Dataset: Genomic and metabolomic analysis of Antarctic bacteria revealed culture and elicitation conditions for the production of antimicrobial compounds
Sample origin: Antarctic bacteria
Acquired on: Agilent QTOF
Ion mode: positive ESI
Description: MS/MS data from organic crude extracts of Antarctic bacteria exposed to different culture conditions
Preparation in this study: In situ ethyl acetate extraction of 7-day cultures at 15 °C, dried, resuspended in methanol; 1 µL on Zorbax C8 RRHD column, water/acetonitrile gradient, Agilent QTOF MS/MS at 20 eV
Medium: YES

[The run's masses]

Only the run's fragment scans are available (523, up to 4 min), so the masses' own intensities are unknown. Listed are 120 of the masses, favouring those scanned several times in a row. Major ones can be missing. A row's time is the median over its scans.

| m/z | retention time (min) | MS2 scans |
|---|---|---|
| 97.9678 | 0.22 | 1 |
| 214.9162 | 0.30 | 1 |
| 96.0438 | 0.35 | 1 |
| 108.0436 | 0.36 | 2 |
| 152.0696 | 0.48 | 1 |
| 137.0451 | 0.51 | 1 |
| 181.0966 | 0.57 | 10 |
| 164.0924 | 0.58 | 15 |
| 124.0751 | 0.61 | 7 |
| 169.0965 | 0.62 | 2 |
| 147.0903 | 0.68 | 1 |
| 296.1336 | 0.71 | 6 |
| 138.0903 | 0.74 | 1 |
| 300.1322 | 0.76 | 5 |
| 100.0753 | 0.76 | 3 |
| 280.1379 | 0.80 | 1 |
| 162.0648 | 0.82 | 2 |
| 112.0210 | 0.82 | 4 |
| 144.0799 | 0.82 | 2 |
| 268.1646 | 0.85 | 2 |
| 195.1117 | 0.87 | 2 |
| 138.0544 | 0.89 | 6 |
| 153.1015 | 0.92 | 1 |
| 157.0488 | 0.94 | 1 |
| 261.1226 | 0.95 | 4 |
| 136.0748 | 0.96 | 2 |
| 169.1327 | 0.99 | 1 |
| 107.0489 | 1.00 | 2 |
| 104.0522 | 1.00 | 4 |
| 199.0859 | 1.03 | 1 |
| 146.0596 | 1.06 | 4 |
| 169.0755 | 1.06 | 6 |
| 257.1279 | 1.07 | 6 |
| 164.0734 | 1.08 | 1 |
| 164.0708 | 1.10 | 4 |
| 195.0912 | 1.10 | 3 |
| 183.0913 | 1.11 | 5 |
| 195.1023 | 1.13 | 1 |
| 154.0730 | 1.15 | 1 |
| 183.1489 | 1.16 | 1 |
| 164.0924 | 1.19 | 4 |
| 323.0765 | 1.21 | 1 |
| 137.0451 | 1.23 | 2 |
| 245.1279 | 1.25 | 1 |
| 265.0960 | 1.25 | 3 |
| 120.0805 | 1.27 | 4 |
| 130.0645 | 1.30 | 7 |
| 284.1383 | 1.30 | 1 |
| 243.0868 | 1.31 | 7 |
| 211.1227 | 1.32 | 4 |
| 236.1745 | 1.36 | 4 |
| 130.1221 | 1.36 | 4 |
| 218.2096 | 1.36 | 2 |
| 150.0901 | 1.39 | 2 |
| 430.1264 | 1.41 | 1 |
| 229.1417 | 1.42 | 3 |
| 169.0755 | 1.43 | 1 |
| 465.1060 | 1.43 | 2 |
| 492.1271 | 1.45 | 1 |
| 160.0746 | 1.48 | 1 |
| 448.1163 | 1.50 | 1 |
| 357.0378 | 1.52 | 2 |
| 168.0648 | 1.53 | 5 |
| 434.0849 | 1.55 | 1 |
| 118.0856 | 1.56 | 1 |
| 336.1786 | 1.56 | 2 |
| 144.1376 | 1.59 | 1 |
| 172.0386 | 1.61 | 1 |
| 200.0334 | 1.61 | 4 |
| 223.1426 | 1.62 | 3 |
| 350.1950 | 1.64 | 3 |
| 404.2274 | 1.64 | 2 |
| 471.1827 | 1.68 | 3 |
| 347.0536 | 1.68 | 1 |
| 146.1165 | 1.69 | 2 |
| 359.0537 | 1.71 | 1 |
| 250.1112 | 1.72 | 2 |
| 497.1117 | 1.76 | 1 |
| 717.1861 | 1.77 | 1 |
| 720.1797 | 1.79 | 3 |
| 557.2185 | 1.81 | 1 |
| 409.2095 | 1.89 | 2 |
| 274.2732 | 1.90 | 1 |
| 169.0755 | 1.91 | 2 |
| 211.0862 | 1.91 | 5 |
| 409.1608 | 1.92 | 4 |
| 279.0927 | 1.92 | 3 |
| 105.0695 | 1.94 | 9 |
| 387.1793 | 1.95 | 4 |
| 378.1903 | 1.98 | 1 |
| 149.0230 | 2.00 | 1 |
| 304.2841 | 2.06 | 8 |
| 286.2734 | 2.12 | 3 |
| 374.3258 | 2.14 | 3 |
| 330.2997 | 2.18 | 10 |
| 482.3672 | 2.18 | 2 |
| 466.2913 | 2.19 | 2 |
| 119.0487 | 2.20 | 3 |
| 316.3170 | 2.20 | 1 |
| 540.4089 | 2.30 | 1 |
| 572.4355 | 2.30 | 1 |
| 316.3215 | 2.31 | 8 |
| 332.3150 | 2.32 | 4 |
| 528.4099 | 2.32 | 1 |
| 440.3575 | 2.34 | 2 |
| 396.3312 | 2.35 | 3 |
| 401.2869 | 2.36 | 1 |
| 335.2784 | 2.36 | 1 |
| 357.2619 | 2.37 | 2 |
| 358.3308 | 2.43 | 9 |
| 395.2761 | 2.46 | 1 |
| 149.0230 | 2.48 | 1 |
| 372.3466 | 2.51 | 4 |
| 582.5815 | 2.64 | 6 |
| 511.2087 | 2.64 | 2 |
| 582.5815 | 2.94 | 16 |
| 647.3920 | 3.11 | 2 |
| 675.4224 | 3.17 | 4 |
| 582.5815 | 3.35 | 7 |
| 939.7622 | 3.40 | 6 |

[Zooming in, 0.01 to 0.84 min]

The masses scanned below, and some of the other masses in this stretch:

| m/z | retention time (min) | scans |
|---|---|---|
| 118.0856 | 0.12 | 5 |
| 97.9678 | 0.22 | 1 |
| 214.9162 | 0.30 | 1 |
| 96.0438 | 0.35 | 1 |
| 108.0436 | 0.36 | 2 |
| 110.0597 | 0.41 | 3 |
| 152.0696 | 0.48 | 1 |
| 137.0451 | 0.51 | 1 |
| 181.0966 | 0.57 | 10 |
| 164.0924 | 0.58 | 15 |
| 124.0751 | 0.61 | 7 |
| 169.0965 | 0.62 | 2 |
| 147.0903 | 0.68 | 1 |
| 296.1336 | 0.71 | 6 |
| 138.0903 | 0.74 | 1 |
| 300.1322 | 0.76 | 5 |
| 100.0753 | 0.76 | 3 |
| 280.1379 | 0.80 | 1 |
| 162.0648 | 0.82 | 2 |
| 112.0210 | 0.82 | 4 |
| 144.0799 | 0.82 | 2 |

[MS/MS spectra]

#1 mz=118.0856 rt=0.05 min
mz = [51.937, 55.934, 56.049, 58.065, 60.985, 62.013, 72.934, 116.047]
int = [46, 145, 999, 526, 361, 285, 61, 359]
The ion is C5H12NO2+. (p = 0.98).
Peak assignments: 56.049: C3H6N+ loss of C2H6O2; 58.065: C3H8N+ loss of C2H4O2

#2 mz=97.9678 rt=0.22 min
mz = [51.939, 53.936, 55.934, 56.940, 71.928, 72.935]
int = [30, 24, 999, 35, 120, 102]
Likely inorganic or metal-containing ion. (p = 0.80)

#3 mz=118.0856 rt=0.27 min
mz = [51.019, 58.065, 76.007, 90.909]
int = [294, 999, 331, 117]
The ion is C5H12NO2+. (p = 0.99).
Peak assignments: 58.065: C3H8N+ loss of C2H4O2

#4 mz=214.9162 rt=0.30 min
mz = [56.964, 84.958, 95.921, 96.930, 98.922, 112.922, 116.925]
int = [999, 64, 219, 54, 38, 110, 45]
Likely inorganic or metal-containing ion. (p = 0.80)

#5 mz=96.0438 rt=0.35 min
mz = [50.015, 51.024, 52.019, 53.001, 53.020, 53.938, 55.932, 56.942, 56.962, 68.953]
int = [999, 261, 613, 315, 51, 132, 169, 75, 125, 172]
C5H6NO+; most likely C5H5NO as [M+H]+. No structure assigned. (p = 0.86).
Structure candidates for C5H5NO [M+H]+, most likely first: 0.33 2-Pyridone, O=c1cccc[nH]1; 0.06 pyran-4-imine, N=c1ccocc1; 0.05 4-Pyridinol, O=c1cc[nH]cc1; 0.03 3-hydroxypyridine, Oc1cccnc1; 0.53 not listed
Peak assignments: 51.024: C4H3+ loss of CH3NO; 52.019: C3H2N+ loss of C2H4O; 53.001: C3HO+ loss of C2H5N

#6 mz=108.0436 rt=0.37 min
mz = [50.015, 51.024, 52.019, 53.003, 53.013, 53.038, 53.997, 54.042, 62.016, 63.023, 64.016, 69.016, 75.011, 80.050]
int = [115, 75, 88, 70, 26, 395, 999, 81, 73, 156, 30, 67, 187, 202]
The ion is C6H6NO+. (p = 0.94).
Peak assignments: 51.024: C4H3+ loss of C2H3NO; 52.019: C3H2N+ loss of C3H4O; 53.003: C3HO+ loss of C3H5N; 53.038: C4H5+ loss of C2HNO; 53.997: C2NO+ loss of C4H6; 63.023: C5H3+ loss of CH3NO; 80.050: C5H6N+ loss of CO

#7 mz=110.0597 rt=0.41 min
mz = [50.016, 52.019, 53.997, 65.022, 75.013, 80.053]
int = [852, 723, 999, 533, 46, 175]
C6H8NO+; most likely C6H7NO as [M+H]+. No structure assigned. (p = 0.93).
Peak assignments: 52.019: C3H2N+ loss of C3H6O; 53.997: C2NO+ loss of C4H8

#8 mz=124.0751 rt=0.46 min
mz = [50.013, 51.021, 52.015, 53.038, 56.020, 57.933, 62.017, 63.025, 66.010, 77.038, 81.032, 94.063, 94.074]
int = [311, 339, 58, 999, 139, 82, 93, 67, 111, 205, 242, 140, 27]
C7H10NO+; most likely C7H9NO as [M+H]+. No structure assigned. (p = 0.89).
Peak assignments: 53.038: C4H5+ loss of C3H5NO; 77.038: C6H5+ loss of CH5NO; 94.063: C6H8N+ loss of CH2O

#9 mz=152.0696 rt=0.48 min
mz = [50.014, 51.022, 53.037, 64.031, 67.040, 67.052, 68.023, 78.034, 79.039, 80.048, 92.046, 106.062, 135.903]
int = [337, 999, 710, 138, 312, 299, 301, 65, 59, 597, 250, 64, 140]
C8H10NO2+; most likely C8H9NO2 as [M+H]+. No structure assigned. (p = 0.92).
Structure candidates for C8H9NO2 [M+H]+, most likely first: 0.11 6-methyl-1,3-dihydrofuro[3,4-c]pyridin-7-ol, Cc1ncc2c(c1O)COC2; 0.89 not listed
Peak assignments: 51.022: C4H3+ loss of C4H7NO2; 53.037: C4H5+ loss of C4H5NO2; 78.034: C5H4N+ loss of C3H6O2; 80.048: C5H6N+ loss of C3H4O2

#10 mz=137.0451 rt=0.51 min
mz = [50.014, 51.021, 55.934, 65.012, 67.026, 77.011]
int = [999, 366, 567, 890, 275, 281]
[M+H]+ of C5H4N4O; best candidate, uncertain: Allopurinol, Oc1ncnc2n[nH]cc12. (p = 0.56).
Structure candidates for C5H4N4O [M+H]+, most likely first: 0.56 Allopurinol, Oc1ncnc2n[nH]cc12; 0.04 3H-pyrazolo[4,3-d]pyrimidin-7-ol, Oc1ncnc2c1N=NC2; 0.04 8H-purin-2-ol, Oc1ncc2c(n1)=NCN=2; 0.36 not listed
Peak assignments: 65.012: C3HN2+ loss of C2H4N2O

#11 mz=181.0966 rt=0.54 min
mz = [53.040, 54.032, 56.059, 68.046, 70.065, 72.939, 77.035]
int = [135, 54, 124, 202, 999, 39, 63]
The ion is C9H13N2O2+. (p = 0.99).
Peak assignments: 53.040: C4H5+ loss of C5H8N2O2; 54.032: C3H4N+ loss of C6H9NO2; 70.065: C4H8N+ loss of C5H5NO2

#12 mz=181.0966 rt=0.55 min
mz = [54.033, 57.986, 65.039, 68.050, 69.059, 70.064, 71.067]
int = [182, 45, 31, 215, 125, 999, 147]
The ion is C9H13N2O2+. (p = 0.99).
Peak assignments: 54.033: C3H4N+ loss of C6H9NO2; 68.050: C4H6N+ loss of C5H7NO2; 70.064: C4H8N+ loss of C5H5NO2

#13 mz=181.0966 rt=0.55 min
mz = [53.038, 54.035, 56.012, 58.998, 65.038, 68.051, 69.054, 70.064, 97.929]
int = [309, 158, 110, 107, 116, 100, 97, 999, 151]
The ion is C9H13N2O2+. (p = 0.99).
Peak assignments: 53.038: C4H5+ loss of C5H8N2O2; 54.035: C3H4N+ loss of C6H9NO2; 56.012: C2H2NO+ loss of C7H11NO; 65.038: C5H5+ loss of C4H8N2O2; 70.064: C4H8N+ loss of C5H5NO2

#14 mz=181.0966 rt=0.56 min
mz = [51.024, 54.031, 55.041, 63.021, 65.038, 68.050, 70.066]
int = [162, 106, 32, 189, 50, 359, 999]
The ion is C9H13N2O2+. (p = 1.00).
Peak assignments: 51.024: C4H3+ loss of C5H10N2O2; 63.021: C5H3+ loss of C4H10N2O2; 65.038: C5H5+ loss of C4H8N2O2; 68.050: C4H6N+ loss of C5H7NO2; 70.066: C4H8N+ loss of C5H5NO2

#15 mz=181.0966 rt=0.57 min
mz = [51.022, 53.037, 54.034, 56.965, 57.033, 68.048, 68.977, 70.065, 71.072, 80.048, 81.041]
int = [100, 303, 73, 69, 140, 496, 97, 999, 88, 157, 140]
The ion is C9H13N2O2+. (p = 1.00).
Peak assignments: 51.022: C4H3+ loss of C5H10N2O2; 53.037: C4H5+ loss of C5H8N2O2; 54.034: C3H4N+ loss of C6H9NO2; 57.033: C3H5O+ loss of C6H8N2O; 68.048: C4H6N+ loss of C5H7NO2; 70.065: C4H8N+ loss of C5H5NO2; 80.048: C5H6N+ loss of C4H7NO2

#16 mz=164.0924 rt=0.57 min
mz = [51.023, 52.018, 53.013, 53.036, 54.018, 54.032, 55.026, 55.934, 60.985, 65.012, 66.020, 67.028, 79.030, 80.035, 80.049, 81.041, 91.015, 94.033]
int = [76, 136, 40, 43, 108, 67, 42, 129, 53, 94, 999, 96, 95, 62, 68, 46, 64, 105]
C7H10N5+; most likely C7H9N5 as [M+H]+. No structure assigned. (p = 0.91).
Structure candidates for C7H9N5 [M+H]+, most likely first: 0.44 6-dimethylaminopurine, CN(C)c1ncnc2nc[nH]c12; 0.03 N-ethyl-7H-purin-6-amine, CCNc1ncnc2nc[nH]c12; 0.03 N,N-dimethylpurin-4-amine, CN(C)C12N=CN=CC1=NC=N2; 0.50 not listed
Peak assignments: 51.023: C4H3+ loss of C3H7N5; 52.018: C3H2N+ loss of C4H8N4; 53.013: C2HN2+ loss of C5H9N3; 54.032: C3H4N+ loss of C4H6N4; 65.012: C3HN2+ loss of C4H9N3; 67.028: C3H3N2+ loss of C4H7N3; 79.030: C4H3N2+ loss of C3H7N3; 80.049: C5H6N+ loss of C2H4N4

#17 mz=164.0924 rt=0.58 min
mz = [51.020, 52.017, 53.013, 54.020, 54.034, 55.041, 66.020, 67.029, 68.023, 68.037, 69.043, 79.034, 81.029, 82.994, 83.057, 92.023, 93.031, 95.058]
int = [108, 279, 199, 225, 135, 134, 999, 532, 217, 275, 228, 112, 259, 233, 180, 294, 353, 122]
C7H10N5+; most likely C7H9N5 as [M+H]+. No structure assigned. (p = 0.98).
Structure candidates, most likely first: 0.32 6-dimethylaminopurine, CN(C)c1ncnc2nc[nH]c12 as [M+H]+; 0.09 3,9-dimethyladenine, Cn1cnc2c(N)nc[n+](C)c21 as [M]+; 0.59 not listed
Peak assignments: 52.017: C3H2N+ loss of C4H8N4; 53.013: C2HN2+ loss of C5H9N3; 54.034: C3H4N+ loss of C4H6N4; 67.029: C3H3N2+ loss of C4H7N3; 92.023: C4H2N3+ loss of C3H8N2

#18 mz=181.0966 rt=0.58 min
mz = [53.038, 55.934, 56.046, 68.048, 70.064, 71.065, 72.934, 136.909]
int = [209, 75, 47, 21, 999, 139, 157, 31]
The ion is C9H13N2O2+. (p = 0.99).
Peak assignments: 53.038: C4H5+ loss of C5H8N2O2; 70.064: C4H8N+ loss of C5H5NO2

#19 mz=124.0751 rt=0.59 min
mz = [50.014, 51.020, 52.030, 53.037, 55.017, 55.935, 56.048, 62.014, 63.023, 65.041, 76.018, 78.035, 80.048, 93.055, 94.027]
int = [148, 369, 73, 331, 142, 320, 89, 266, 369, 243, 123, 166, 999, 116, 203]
C7H10NO+; most likely C7H9NO as [M+H]+. No structure assigned. (p = 0.90).
Peak assignments: 53.037: C4H5+ loss of C3H5NO; 55.017: C3H3O+ loss of C4H7N; 56.048: C3H6N+ loss of C4H4O; 63.023: C5H3+ loss of C2H7NO; 80.048: C5H6N+ loss of C2H4O; 94.027: C5H4NO+ loss of C2H6

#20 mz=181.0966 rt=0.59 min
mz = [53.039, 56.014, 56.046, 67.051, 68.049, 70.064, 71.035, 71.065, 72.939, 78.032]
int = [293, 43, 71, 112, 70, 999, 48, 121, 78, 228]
The ion is C9H13N2O2+. (p = 0.99).
Peak assignments: 53.039: C4H5+ loss of C5H8N2O2; 56.014: C2H2NO+ loss of C7H11NO; 68.049: C4H6N+ loss of C5H7NO2; 70.064: C4H8N+ loss of C5H5NO2

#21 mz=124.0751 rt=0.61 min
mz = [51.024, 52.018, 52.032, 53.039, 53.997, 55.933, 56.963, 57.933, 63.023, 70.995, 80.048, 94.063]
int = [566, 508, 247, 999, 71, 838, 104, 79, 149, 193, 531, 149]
C7H10NO+; most likely C7H9NO as [M+H]+. No structure assigned. (p = 0.93).
Peak assignments: 51.024: C4H3+ loss of C3H7NO; 52.018: C3H2N+ loss of C4H8O; 53.039: C4H5+ loss of C3H5NO; 53.997: C2NO+ loss of C5H10; 63.023: C5H3+ loss of C2H7NO; 80.048: C5H6N+ loss of C2H4O; 94.063: C6H8N+ loss of CH2O

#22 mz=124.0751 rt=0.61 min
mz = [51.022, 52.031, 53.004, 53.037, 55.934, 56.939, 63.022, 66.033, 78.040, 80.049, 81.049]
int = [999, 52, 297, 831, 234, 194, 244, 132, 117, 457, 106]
C7H10NO+; most likely C7H9NO as [M+H]+. No structure assigned. (p = 0.93).
Peak assignments: 51.022: C4H3+ loss of C3H7NO; 53.037: C4H5+ loss of C3H5NO; 63.022: C5H3+ loss of C2H7NO; 66.033: C4H4N+ loss of C3H6O; 80.049: C5H6N+ loss of C2H4O

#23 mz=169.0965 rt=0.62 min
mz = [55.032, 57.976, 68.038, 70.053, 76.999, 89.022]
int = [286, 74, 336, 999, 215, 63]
C8H13N2O2+; most likely C8H12N2O2 as [M+H]+. No structure assigned. This scan alone may not settle the call. (p = 0.72)

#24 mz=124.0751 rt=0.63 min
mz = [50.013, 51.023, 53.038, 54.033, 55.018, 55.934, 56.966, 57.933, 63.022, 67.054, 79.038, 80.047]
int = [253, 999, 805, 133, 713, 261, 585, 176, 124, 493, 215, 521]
C7H10NO+; most likely C7H9NO as [M+H]+. No structure assigned. (p = 0.92).
Peak assignments: 51.023: C4H3+ loss of C3H7NO; 53.038: C4H5+ loss of C3H5NO; 54.033: C3H4N+ loss of C4H6O; 55.018: C3H3O+ loss of C4H7N; 63.022: C5H3+ loss of C2H7NO; 67.054: C5H7+ loss of C2H3NO

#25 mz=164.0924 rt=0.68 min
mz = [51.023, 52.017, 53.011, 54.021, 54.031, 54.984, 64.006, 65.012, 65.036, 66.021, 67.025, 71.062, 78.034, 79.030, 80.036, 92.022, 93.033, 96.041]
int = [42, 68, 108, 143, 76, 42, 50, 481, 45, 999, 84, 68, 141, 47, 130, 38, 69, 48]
The ion is C7H10N5+. (p = 0.99).
Peak assignments: 51.023: C4H3+ loss of C3H7N5; 52.017: C3H2N+ loss of C4H8N4; 65.012: C3HN2+ loss of C4H9N3; 78.034: C5H4N+ loss of C2H6N4; 79.030: C4H3N2+ loss of C3H7N3

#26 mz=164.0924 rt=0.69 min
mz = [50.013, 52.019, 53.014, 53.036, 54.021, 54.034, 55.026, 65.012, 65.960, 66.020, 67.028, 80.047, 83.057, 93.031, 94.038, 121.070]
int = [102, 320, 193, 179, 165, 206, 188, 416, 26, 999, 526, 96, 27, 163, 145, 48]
The ion is C7H10N5+. (p = 1.00).
Peak assignments: 52.019: C3H2N+ loss of C4H8N4; 53.014: C2HN2+ loss of C5H9N3; 54.034: C3H4N+ loss of C4H6N4; 65.012: C3HN2+ loss of C4H9N3; 67.028: C3H3N2+ loss of C4H7N3; 94.038: C4H4N3+ loss of C3H6N2

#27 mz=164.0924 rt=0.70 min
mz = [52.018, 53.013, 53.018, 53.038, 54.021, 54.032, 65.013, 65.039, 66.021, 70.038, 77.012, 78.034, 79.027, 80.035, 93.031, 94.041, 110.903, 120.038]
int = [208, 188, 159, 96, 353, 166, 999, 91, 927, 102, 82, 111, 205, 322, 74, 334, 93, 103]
[M+H]+ of C7H9N5, probably 6-dimethylaminopurine, CN(C)c1ncnc2nc[nH]c12. (p = 0.84).
Structure candidates for C7H9N5 [M+H]+, most likely first: 0.84 6-dimethylaminopurine, CN(C)c1ncnc2nc[nH]c12; 0.16 not listed
Peak assignments: 52.018: C3H2N+ loss of C4H8N4; 53.013: C2HN2+ loss of C5H9N3; 53.038: C4H5+ loss of C3H5N5; 54.032: C3H4N+ loss of C4H6N4; 65.013: C3HN2+ loss of C4H9N3; 77.012: C4HN2+ loss of C3H9N3; 78.034: C5H4N+ loss of C2H6N4; 94.041: C4H4N3+ loss of C3H6N2

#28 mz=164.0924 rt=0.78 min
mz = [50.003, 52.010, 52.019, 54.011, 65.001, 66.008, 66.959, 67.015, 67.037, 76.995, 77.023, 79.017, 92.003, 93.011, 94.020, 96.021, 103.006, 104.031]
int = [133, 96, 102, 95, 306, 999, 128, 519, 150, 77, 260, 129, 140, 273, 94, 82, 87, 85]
C7H10N5+; most likely C7H9N5 as [M+H]+. No structure assigned. This scan alone may not settle the call. (p = 0.73).
Structure candidates for C7H9N5 [M+H]+, most likely first: 0.10 6-dimethylaminopurine, CN(C)c1ncnc2nc[nH]c12; 0.03 N-ethyl-7H-purin-6-amine, CCNc1ncnc2nc[nH]c12; 0.87 not listed
Peak assignments: 50.003: C3N+ loss of C4H10N4; 52.019: C3H2N+ loss of C4H8N4

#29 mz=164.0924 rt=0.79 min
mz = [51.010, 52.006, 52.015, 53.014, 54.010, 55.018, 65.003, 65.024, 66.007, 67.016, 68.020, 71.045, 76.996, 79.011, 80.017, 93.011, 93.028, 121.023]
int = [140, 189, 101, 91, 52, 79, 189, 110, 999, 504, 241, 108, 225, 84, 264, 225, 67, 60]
C7H10N5+; most likely C7H9N5 as [M+H]+. No structure assigned. This scan alone may not settle the call. (p = 0.73).
Structure candidates for C7H9N5 [M+H]+, most likely first: 0.10 6-dimethylaminopurine, CN(C)c1ncnc2nc[nH]c12; 0.03 N-ethyl-7H-purin-6-amine, CCNc1ncnc2nc[nH]c12; 0.87 not listed
Peak assignments: 53.014: C2HN2+ loss of C5H9N3

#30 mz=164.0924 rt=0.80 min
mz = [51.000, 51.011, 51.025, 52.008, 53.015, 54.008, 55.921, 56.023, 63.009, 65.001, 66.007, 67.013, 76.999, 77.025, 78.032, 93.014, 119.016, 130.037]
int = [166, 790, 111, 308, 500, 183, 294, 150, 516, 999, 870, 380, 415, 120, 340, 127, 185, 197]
Best ion formula, uncertain: C7H10N5+. Much of the strong signal is not assigned to this ion.

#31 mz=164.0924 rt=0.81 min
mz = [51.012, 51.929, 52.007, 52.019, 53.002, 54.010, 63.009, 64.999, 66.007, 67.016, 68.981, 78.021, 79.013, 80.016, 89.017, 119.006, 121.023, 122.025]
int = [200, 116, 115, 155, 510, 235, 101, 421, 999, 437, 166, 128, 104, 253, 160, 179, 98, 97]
C7H10N5+; most likely C7H9N5 as [M+H]+. No structure assigned. Much of the strong signal is not assigned to this ion.

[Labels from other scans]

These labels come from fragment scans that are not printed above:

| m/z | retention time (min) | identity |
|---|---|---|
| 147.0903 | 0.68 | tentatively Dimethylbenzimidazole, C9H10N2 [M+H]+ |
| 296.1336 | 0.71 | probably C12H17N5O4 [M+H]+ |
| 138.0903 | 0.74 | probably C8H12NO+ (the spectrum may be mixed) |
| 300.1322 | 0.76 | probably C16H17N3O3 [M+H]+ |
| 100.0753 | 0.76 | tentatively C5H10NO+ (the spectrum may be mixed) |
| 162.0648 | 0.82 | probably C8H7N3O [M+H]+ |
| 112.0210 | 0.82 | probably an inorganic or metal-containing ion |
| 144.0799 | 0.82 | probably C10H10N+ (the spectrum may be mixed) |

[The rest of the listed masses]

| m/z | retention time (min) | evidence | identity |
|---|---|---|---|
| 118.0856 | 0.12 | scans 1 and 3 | C5H12NO2+ |
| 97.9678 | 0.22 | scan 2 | probably an inorganic or metal-containing ion |
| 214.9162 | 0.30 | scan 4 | probably an inorganic or metal-containing ion |
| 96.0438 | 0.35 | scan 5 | probably C5H5NO [M+H]+ |
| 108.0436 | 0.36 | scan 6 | C6H6NO+ |
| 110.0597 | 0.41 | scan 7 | probably C6H7NO [M+H]+ |
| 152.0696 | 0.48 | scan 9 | probably C8H9NO2 [M+H]+ |
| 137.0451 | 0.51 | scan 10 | tentatively Allopurinol, C5H4N4O [M+H]+ |
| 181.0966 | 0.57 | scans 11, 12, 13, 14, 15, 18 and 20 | C9H13N2O2+ |
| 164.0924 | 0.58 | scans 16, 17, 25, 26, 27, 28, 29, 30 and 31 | likely 6-dimethylaminopurine, C7H9N5 [M+H]+ |
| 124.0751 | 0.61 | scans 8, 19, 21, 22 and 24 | probably C7H9NO [M+H]+ |
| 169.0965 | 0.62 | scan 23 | probably C8H12N2O2 [M+H]+ |
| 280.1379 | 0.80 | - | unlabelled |